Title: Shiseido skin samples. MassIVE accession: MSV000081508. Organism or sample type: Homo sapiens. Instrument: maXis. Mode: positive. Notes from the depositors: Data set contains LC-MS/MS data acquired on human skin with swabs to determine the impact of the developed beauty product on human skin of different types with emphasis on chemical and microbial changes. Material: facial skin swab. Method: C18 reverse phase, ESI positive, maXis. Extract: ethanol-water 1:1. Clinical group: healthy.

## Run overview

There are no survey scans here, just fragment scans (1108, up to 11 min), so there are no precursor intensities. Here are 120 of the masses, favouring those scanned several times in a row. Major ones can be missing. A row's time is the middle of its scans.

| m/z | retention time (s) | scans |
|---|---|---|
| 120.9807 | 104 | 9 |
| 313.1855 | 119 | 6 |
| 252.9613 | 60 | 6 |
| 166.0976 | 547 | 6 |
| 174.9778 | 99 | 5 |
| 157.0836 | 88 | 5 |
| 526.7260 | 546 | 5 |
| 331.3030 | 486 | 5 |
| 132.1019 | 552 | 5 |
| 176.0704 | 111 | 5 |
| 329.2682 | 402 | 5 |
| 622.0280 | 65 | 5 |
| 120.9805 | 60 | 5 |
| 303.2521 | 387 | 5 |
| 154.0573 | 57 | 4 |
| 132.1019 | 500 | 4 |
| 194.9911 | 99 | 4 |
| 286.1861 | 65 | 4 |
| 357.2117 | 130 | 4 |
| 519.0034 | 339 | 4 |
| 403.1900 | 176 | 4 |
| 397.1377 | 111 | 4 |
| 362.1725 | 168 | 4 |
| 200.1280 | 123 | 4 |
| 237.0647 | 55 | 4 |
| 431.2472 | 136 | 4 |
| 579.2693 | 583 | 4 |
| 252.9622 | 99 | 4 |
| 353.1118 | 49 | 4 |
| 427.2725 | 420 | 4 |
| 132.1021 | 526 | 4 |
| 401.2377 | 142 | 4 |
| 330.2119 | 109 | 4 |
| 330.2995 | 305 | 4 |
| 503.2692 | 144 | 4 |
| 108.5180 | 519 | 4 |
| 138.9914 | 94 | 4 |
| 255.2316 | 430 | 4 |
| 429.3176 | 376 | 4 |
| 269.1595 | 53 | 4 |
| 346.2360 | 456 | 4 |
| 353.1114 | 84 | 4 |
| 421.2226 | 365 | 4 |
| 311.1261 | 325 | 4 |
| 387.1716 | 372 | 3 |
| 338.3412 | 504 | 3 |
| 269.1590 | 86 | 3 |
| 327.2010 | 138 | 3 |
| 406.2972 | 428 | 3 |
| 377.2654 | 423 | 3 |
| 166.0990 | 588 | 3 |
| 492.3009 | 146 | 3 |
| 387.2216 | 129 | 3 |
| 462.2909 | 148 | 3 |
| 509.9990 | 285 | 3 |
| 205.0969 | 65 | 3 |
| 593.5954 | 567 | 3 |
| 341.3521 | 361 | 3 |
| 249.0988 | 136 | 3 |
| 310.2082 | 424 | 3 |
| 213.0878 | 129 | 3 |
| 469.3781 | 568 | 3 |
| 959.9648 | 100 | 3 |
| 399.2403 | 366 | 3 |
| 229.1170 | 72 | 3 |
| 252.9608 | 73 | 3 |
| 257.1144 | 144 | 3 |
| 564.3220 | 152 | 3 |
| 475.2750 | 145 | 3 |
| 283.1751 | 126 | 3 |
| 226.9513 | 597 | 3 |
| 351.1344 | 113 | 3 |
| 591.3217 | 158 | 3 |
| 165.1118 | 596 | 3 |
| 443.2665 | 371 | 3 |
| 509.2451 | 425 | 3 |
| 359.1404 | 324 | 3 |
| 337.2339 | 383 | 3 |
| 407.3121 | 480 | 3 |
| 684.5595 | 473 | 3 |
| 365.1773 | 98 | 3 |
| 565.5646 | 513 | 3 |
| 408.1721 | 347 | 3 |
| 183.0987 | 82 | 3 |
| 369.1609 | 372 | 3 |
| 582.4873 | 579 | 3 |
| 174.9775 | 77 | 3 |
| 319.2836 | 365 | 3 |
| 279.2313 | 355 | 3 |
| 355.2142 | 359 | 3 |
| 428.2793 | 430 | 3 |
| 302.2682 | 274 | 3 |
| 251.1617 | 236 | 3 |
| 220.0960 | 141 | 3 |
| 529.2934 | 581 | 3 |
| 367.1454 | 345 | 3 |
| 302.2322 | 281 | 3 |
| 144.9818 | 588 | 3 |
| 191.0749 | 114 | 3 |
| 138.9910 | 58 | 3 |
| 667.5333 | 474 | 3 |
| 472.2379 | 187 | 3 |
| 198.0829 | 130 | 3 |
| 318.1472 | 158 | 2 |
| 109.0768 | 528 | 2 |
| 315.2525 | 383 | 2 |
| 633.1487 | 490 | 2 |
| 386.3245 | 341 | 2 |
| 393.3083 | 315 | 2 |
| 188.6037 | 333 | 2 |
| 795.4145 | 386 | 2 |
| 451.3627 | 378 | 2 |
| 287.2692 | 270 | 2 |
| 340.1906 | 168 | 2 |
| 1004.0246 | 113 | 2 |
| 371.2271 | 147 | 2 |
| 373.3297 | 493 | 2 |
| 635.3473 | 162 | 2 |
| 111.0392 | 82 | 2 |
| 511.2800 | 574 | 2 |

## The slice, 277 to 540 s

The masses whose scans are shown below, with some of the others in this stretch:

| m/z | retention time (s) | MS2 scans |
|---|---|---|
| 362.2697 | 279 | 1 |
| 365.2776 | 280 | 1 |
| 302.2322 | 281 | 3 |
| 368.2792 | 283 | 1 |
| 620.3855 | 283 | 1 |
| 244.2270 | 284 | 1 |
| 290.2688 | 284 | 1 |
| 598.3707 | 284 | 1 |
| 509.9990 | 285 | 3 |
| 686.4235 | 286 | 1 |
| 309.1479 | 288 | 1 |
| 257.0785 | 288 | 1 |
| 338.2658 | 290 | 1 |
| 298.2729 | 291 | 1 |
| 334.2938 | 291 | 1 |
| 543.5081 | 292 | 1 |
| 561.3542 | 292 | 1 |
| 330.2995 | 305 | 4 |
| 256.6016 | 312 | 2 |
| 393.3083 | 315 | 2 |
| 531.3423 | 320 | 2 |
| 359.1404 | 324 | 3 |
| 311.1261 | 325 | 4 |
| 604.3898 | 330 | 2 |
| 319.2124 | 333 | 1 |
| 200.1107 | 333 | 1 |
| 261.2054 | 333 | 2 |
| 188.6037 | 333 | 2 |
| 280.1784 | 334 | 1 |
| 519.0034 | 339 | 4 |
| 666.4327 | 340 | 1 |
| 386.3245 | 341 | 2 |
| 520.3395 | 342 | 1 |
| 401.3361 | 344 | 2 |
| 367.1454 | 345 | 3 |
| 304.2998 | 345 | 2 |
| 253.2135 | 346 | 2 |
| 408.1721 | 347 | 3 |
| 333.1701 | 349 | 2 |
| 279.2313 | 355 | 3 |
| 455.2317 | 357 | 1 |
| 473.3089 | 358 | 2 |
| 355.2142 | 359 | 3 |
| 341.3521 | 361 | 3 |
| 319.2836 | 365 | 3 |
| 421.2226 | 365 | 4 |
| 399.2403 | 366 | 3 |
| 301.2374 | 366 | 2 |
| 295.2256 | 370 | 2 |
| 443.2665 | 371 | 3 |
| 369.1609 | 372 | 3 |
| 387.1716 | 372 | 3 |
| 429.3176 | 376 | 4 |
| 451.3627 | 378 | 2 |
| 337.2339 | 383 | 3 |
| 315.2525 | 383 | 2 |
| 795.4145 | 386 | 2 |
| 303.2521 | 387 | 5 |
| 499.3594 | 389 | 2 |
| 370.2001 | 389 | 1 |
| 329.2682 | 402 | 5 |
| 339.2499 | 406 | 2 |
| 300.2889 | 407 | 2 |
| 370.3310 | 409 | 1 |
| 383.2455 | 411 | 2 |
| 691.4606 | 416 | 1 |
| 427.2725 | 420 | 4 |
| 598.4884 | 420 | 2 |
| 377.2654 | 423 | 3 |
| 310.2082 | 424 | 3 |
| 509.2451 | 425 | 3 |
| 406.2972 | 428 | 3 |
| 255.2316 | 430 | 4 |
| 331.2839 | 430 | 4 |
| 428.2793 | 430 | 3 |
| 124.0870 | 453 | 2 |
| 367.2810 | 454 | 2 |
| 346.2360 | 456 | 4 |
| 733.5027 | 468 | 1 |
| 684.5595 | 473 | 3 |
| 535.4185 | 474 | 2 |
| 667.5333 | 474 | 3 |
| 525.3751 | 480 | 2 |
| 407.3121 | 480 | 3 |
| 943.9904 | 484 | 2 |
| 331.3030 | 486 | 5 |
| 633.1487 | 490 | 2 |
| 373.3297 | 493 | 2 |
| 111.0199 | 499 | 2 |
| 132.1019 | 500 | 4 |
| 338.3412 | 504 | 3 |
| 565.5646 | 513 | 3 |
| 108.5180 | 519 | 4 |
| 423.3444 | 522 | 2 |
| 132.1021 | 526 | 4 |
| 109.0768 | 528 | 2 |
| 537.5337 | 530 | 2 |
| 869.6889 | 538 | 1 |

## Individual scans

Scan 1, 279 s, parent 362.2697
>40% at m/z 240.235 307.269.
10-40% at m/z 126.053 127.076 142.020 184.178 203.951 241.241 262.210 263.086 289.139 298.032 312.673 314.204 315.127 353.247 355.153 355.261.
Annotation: Ion formula probably C22H36NO3+. This scan alone may not settle the call. Much of the strong signal is not assigned to this ion.

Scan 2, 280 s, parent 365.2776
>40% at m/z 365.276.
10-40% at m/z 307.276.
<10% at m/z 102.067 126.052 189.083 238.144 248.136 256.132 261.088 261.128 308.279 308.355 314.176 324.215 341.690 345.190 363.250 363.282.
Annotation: Ion formula probably C19H38N2NaO3+. This scan alone may not settle the call.

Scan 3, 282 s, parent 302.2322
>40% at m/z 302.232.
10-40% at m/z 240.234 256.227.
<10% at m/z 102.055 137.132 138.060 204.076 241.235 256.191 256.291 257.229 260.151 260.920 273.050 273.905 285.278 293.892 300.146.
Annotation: [M+H]+ of C16H31NO4; a weak lead is 2-[carboxymethyl(dodecyl)amino]acetic acid, CCCCCCCCCCCCN(CC(=O)O)CC(=O)O or something close to it. Class: Carboxylic acids and derivatives. This scan alone may not settle the call.
Annotated peaks:
m/z 102.055 C4H8NO2+
m/z 137.132 C10H17+
m/z 240.234 C15H30NO+ (loss of CH2O3)
m/z 256.227 C15H30NO2+ (loss of CH2O2)
m/z 302.232 precursor

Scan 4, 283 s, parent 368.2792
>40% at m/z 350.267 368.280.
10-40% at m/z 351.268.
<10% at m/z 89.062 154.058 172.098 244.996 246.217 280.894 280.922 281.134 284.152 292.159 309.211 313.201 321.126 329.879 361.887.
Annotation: Ion formula probably C21H38NO4+.

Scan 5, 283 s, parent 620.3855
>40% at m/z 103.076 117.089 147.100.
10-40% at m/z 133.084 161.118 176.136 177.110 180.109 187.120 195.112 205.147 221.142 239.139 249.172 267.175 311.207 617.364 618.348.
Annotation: Ion formula probably C27H58NO14+.
Candidates, with the chance of each:
0.10 COCCOCCOCCOCCOCCOCCOCCOCCOCCOCCOCCOCCOCCON as [M+H]+
0.03 COCCOCCOCCOCCOCCOCCOCCOCCOCCOCCOCCOCCOC(C)=O as [M+NH4]+
0.87 not listed
Annotated peaks:
m/z 103.076 C5H11O2+
m/z 117.089 C6H13O2+
m/z 147.100 C7H15O3+
m/z 161.118 C8H17O3+
m/z 249.172 C12H25O5+
m/z 267.175 C19H23O+
m/z 311.207 C14H31O7+

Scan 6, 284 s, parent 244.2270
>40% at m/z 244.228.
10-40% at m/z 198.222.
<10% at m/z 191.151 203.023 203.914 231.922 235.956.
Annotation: Ion formula probably C14H30NO2+. Class: Carboxylic acids and derivatives.
Candidates for C14H29NO2 [M+H]+, with the chance of each:
0.09 3-methyl-2-(7-methyloctylamino)butanoic acid, CC(C)CCCCCCNC(C(=O)O)C(C)C
0.04 3-methyl-2-(nonylamino)butanoic acid, CCCCCCCCCNC(C(=O)O)C(C)C
0.03 2-Amino-tetradecanoic acid, CCCCCCCCCCCCC(N)C(=O)O
0.84 not listed
Annotated peaks:
m/z 198.222 C13H28N+ (loss of CH2O2)
m/z 244.228 precursor

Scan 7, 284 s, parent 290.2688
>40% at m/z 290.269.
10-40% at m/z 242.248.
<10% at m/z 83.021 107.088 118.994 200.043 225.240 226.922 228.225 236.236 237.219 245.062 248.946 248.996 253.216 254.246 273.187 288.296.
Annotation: Composition C16H36NO3+; not identified further. This scan alone may not settle the call.

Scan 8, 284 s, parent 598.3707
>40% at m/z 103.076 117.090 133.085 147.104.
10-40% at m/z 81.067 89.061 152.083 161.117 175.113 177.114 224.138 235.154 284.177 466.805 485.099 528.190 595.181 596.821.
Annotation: Low-mass fragments fit 89.061 C4H9O2+.

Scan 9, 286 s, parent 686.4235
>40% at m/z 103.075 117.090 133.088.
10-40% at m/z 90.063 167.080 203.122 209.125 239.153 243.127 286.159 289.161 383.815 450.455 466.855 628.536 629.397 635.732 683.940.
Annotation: No annotation.

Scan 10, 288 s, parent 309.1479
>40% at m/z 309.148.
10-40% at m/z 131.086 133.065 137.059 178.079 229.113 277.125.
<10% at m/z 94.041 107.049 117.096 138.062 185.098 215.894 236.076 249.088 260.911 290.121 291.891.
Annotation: Ion formula probably C20H21O3+.

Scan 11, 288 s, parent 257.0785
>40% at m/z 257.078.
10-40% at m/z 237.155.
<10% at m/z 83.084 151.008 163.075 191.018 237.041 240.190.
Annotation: Ion formula probably C13H14NaO4+. Another ion of the same compound would help confirm this.

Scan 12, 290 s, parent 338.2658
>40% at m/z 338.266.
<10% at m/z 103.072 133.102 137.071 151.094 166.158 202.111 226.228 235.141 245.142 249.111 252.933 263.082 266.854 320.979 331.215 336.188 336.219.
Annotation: Ion formula probably C18H37NNaO3+. Another ion of the same compound would help confirm this.

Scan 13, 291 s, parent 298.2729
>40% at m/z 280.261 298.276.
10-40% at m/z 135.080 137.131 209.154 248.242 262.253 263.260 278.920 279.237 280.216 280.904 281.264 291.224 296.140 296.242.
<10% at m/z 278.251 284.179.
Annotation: Ion formula probably C18H36NO2+.

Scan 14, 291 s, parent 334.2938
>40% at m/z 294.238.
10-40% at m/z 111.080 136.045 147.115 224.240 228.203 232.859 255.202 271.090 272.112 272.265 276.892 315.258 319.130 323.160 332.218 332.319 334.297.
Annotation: Ion formula probably C18H40NO4+. This scan alone may not settle the call. Much of the strong signal is not assigned to this ion.

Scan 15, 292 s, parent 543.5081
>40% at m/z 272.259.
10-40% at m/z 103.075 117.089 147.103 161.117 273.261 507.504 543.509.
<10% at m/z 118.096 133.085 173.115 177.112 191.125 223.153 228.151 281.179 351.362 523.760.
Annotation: Ion formula probably C32H67N2O4+.
Annotated peaks:
m/z 103.075 C5H11O2+
m/z 147.103 C7H15O3+
m/z 161.117 C8H17O3+
m/z 272.259 C16H34NO2+
m/z 351.362 C24H47O+
m/z 543.509 precursor

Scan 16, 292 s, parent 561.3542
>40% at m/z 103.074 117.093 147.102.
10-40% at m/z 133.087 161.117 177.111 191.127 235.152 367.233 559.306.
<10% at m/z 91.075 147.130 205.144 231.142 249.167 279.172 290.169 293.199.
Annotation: Likely formula C25H52O13 ([M+H]+, ion C25H53O13+). This scan alone may not settle the call.
Candidates for C25H52O13 [M+H]+, with the chance of each:
0.35 COCCOCCOCCOCCOCCOCCOCCOCCOCCOCCOCCOCCO
0.65 not listed
Annotated peaks:
m/z 91.075 C4H11O2+
m/z 103.074 C5H11O2+
m/z 133.087 C6H13O3+
m/z 147.102 C7H15O3+
m/z 161.117 C8H17O3+
m/z 177.111 C8H17O4+
m/z 191.127 C9H19O4+
m/z 205.144 C10H21O4+
m/z 235.152 C11H23O5+
m/z 249.167 C12H25O5+
m/z 279.172 C20H23O+
m/z 293.199 C14H29O6+
m/z 367.233 C17H35O8+

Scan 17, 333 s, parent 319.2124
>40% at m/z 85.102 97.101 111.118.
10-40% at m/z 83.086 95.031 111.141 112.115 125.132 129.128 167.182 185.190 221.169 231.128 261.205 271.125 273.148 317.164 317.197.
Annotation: Low-mass fragments fit 125.132 C9H17+, 111.118 C8H15+, 97.101 C7H13+, 85.102 C6H13+, 83.086 C6H11+. Ranked ion formulas (unconfirmed): C16H31O6+ 0.43; C17H27N4O2+ 0.13.

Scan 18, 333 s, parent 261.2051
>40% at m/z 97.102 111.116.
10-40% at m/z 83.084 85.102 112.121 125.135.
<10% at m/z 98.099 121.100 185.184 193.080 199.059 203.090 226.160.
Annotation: Ion formula probably C14H29O4+.
Candidates for C14H28O4 [M+H]+, with the chance of each:
0.14 O=C(CO)OCCCCCCCCCCCCO (in silico)
0.86 not listed
Annotated peaks:
m/z 83.084 C6H11+
m/z 85.102 C6H13+
m/z 97.102 C7H13+
m/z 111.116 C8H15+

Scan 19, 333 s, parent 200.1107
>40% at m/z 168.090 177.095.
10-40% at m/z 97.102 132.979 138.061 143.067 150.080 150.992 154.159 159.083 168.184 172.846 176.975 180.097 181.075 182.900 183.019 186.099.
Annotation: Low-mass fragments fit 97.102 C7H13+.

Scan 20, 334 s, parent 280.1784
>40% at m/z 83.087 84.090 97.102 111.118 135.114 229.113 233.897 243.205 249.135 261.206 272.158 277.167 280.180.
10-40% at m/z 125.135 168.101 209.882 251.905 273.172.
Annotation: Neutral losses: CH5N to 249.135. Low-mass fragments fit 111.118 C8H15+, 97.102 C7H13+, 83.087 C6H11+.

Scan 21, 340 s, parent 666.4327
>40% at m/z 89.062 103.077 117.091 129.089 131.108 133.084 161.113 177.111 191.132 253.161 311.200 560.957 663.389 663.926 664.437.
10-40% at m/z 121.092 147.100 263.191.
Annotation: Ion formula probably C29H64NO15+.

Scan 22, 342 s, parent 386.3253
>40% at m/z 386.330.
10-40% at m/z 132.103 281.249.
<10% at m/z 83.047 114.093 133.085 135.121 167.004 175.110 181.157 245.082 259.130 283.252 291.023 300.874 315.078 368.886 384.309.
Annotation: Ion formula probably C22H44NO4+. This scan alone may not settle the call.

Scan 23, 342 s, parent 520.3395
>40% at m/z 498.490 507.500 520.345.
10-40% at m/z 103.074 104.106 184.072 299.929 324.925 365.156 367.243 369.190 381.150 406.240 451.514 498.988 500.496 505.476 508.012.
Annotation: Composition C26H51NO7P+; not identified further. This scan alone may not settle the call. Much of the strong signal is not assigned to this ion.

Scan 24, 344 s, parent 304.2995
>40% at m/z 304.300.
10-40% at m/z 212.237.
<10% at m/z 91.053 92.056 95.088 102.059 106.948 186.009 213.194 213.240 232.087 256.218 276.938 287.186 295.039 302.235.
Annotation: Composition C21H38N+; not identified further. Class: Benzene and substituted derivatives. This scan alone may not settle the call.
Annotated peaks:
m/z 91.053 C7H7+
m/z 212.237 C14H30N+ (loss of C7H8)
m/z 304.300 precursor

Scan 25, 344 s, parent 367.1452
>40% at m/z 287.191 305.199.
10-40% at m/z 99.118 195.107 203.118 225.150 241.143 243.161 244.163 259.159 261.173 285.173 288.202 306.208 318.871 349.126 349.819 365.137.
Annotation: Neutral losses: SO3 to 287.191. Low-mass fragments fit 99.118 C7H15+.

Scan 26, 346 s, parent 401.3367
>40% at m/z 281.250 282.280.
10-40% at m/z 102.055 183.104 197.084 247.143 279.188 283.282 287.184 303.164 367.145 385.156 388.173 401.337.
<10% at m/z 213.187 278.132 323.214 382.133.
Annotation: [M+H]+ of C22H44N2O4; a weak lead is CCCCCCCCCCCCCCCC(=O)NCCN(CCO)CC(=O)O or something close to it. Class: Carboxylic acids and derivatives. This scan alone may not settle the call.
Annotated peaks:
m/z 102.055 C4H8NO2+
m/z 183.104 C10H15O3+
m/z 213.187 C13H25O2+
m/z 281.250 C18H33O2+
m/z 282.280 C18H36NO+
m/z 401.337 precursor

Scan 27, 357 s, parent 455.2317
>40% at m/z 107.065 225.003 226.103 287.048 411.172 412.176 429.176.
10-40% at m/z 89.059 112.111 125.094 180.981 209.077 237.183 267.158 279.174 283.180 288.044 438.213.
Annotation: Low-mass fragments fit 112.111 C7H14N+, 89.059 C4H9O2+.

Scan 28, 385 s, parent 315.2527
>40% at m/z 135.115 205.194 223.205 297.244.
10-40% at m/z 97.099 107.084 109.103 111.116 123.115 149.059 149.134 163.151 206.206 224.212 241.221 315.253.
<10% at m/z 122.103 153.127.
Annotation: Likely formula C18H34O4 ([M+H]+, ion C18H35O4+). Class: Glycerolipids.
Annotated peaks:
m/z 97.099 C7H13+
m/z 107.084 C8H11+
m/z 109.103 C8H13+
m/z 111.116 C8H15+
m/z 123.115 C9H15+
m/z 149.134 C11H17+
m/z 153.127 C10H17O+
m/z 205.194 C15H25+
m/z 223.205 C15H27O+ (loss of C3H8O3)
m/z 297.244 C18H33O3+ (loss of H2O)
m/z 315.253 precursor

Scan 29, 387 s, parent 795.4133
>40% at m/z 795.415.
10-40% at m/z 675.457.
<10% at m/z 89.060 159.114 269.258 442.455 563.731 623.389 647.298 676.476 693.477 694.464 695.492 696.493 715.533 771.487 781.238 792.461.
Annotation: Low-mass fragments fit 89.060 C4H9O2+.

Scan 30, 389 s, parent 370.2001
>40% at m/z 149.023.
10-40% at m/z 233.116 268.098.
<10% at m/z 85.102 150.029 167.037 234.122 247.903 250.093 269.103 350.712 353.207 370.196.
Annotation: Composition C22H28NO4+; not identified further. Class: Benzene and substituted derivatives.
Annotated peaks:
m/z 149.023 C8H5O3+
m/z 233.116 C14H17O3+
m/z 268.098 C16H14NO3+

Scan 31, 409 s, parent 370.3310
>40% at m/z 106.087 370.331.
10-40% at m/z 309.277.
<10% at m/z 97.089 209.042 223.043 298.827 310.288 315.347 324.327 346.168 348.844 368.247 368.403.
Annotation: Composition C22H44NO3+; not identified further.
Annotated peaks:
m/z 106.087 C4H12NO2+
m/z 309.277 C20H37O2+ (loss of C2H7NO)
m/z 324.327 C21H42NO+ (loss of CH2O2)
m/z 370.331 precursor

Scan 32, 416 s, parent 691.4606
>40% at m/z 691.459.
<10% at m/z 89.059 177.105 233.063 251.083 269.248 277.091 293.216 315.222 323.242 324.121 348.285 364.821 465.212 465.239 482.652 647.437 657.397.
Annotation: Low-mass fragments fit 89.059 C4H9O2+.

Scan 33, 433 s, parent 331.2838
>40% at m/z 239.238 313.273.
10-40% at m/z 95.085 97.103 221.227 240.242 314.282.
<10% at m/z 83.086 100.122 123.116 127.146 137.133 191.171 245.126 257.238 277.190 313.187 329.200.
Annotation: [M+H]+ of C19H38O4. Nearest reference: MG 16:0; the fit is partial. The isomer Ceratodictyol fits about as well. Belongs to monoacylglycerol.
Annotated peaks:
m/z 83.086 C6H11+
m/z 95.085 C7H11+
m/z 97.103 C7H13+
m/z 123.116 C9H15+
m/z 137.133 C10H17+
m/z 221.227 C16H29+
m/z 239.238 C16H31O+ (loss of C3H8O3)
m/z 313.273 C19H37O3+ (loss of H2O)

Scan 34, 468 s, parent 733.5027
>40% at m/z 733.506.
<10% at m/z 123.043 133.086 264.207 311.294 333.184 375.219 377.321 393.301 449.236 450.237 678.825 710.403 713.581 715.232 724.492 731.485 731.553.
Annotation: Ranked ion formulas (unconfirmed): C39H74O10P+ 0.13; C46H69O7+ 0.08.

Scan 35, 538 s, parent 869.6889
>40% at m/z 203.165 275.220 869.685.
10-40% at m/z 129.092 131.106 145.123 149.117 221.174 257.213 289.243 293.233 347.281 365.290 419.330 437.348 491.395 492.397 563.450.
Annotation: Low-mass fragments fit 149.117 C7H17O3+.

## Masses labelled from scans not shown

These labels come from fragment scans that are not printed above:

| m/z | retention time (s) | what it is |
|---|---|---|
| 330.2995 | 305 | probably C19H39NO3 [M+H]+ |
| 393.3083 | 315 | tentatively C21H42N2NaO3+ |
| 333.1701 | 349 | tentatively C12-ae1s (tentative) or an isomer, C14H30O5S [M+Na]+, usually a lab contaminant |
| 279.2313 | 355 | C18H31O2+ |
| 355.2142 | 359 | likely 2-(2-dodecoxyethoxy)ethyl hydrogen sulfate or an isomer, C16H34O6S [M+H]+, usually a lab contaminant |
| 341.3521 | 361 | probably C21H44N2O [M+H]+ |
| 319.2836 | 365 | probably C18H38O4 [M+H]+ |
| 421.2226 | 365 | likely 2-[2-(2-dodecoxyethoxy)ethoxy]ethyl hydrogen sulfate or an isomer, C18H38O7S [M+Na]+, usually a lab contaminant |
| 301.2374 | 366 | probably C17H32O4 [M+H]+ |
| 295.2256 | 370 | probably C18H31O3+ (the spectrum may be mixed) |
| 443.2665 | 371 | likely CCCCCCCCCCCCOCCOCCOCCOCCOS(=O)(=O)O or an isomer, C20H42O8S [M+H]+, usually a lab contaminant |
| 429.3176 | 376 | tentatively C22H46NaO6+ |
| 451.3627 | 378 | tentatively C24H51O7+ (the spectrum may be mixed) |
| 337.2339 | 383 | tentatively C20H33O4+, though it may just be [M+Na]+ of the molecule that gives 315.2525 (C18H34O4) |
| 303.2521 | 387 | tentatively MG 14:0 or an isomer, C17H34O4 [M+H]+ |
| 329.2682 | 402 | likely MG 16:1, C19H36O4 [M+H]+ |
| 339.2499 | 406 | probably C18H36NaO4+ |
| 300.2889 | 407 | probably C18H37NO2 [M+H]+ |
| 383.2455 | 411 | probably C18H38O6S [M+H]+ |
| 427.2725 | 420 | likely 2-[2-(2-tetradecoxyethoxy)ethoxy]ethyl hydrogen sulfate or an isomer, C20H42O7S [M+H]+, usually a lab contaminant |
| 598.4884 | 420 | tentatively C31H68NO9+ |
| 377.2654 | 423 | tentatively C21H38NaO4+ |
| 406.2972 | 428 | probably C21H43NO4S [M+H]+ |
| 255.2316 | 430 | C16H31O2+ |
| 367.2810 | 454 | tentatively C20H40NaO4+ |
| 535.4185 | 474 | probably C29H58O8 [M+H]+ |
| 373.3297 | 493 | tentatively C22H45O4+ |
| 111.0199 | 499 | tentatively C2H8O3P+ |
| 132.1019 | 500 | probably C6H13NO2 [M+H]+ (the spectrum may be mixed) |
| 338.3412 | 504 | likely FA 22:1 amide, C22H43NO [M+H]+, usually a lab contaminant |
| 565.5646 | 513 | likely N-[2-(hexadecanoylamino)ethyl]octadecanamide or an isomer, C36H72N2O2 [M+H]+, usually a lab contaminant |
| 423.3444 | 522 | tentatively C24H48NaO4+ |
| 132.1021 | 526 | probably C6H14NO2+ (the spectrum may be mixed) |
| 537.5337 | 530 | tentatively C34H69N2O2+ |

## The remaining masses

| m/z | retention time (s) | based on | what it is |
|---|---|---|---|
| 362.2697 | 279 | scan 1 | tentatively C22H36NO3+ (the spectrum may be mixed) |
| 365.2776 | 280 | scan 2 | tentatively C19H38N2NaO3+ |
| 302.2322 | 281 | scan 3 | tentatively 2-[carboxymethyl(dodecyl)amino]acetic acid or an isomer, C16H31NO4 [M+H]+ |
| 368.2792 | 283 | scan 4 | tentatively C21H38NO4+ |
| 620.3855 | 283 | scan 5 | tentatively C27H58NO14+ |
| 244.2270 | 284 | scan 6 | tentatively C14H30NO2+ |
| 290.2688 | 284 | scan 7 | probably C16H36NO3+ |
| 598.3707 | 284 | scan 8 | unassigned |
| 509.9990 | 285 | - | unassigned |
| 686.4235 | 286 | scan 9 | unassigned |
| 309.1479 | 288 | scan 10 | tentatively C20H21O3+ |
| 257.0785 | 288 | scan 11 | tentatively C13H14NaO4+ |
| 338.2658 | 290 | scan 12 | tentatively C18H37NNaO3+ |
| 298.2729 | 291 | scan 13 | tentatively C18H36NO2+ |
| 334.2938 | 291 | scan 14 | tentatively C18H40NO4+ (the spectrum may be mixed) |
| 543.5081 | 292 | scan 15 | tentatively C32H67N2O4+ |
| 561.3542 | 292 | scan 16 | probably C25H52O13 [M+H]+ |
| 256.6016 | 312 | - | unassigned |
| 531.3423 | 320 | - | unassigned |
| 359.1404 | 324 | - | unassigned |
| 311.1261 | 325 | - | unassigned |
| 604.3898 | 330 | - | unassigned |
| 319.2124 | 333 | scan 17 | unassigned |
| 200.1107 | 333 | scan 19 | unassigned |
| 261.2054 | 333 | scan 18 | tentatively C14H29O4+ |
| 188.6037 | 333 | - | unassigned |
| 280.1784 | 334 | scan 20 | unassigned |
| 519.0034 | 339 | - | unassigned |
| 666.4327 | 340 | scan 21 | tentatively C29H64NO15+ |
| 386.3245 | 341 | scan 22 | tentatively C22H44NO4+ |
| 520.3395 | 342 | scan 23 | probably C26H51NO7P+ (the spectrum may be mixed) |
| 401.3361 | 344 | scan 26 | tentatively CCCCCCCCCCCCCCCC(=O)NCCN(CCO)CC(=O)O or an isomer, C22H44N2O4 [M+H]+, usually a lab contaminant |
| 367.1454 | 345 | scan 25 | unassigned |
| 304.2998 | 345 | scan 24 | probably C21H38N+ |
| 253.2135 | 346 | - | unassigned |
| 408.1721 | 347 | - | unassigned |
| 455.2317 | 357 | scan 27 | unassigned |
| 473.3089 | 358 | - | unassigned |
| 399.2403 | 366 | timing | probably [M+H]+ of the molecule that gives 421.2226 (C18H38O7S), usually a lab contaminant |
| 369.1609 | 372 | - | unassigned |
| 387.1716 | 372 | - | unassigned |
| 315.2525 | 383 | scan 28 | probably C18H34O4 [M+H]+ |
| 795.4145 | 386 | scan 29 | unassigned |
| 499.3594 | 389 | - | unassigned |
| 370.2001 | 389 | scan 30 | C22H28NO4+ |
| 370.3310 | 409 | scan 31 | C22H44NO3+ |
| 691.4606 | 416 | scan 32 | unassigned |
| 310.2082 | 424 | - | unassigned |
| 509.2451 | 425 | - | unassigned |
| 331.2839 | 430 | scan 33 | tentatively MG 16:0 or an isomer, C19H38O4 [M+H]+ |
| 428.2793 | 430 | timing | probably [M+Na]+ of the molecule that gives 406.2972 (C21H43NO4S) |
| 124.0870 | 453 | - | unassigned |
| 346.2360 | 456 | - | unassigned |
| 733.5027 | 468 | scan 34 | unassigned |
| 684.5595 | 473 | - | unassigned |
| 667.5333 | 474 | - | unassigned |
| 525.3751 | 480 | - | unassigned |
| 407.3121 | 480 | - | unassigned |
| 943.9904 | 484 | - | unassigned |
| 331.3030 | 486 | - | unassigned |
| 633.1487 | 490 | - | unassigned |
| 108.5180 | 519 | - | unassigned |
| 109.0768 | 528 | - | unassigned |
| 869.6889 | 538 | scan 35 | unassigned |

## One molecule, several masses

- At 365 s, 2 masses probably come from one molecule, likely 2-[2-(2-dodecoxyethoxy)ethoxy]ethyl hydrogen sulfate or an isomer (C18H38O7S), usually a lab contaminant: 421.2226 [M+Na]+ and 399.2403 [M+H]+.
- At 428 s, 2 masses probably come from one molecule, C21H43NO4S: 406.2972 [M+H]+ and 428.2793 [M+Na]+.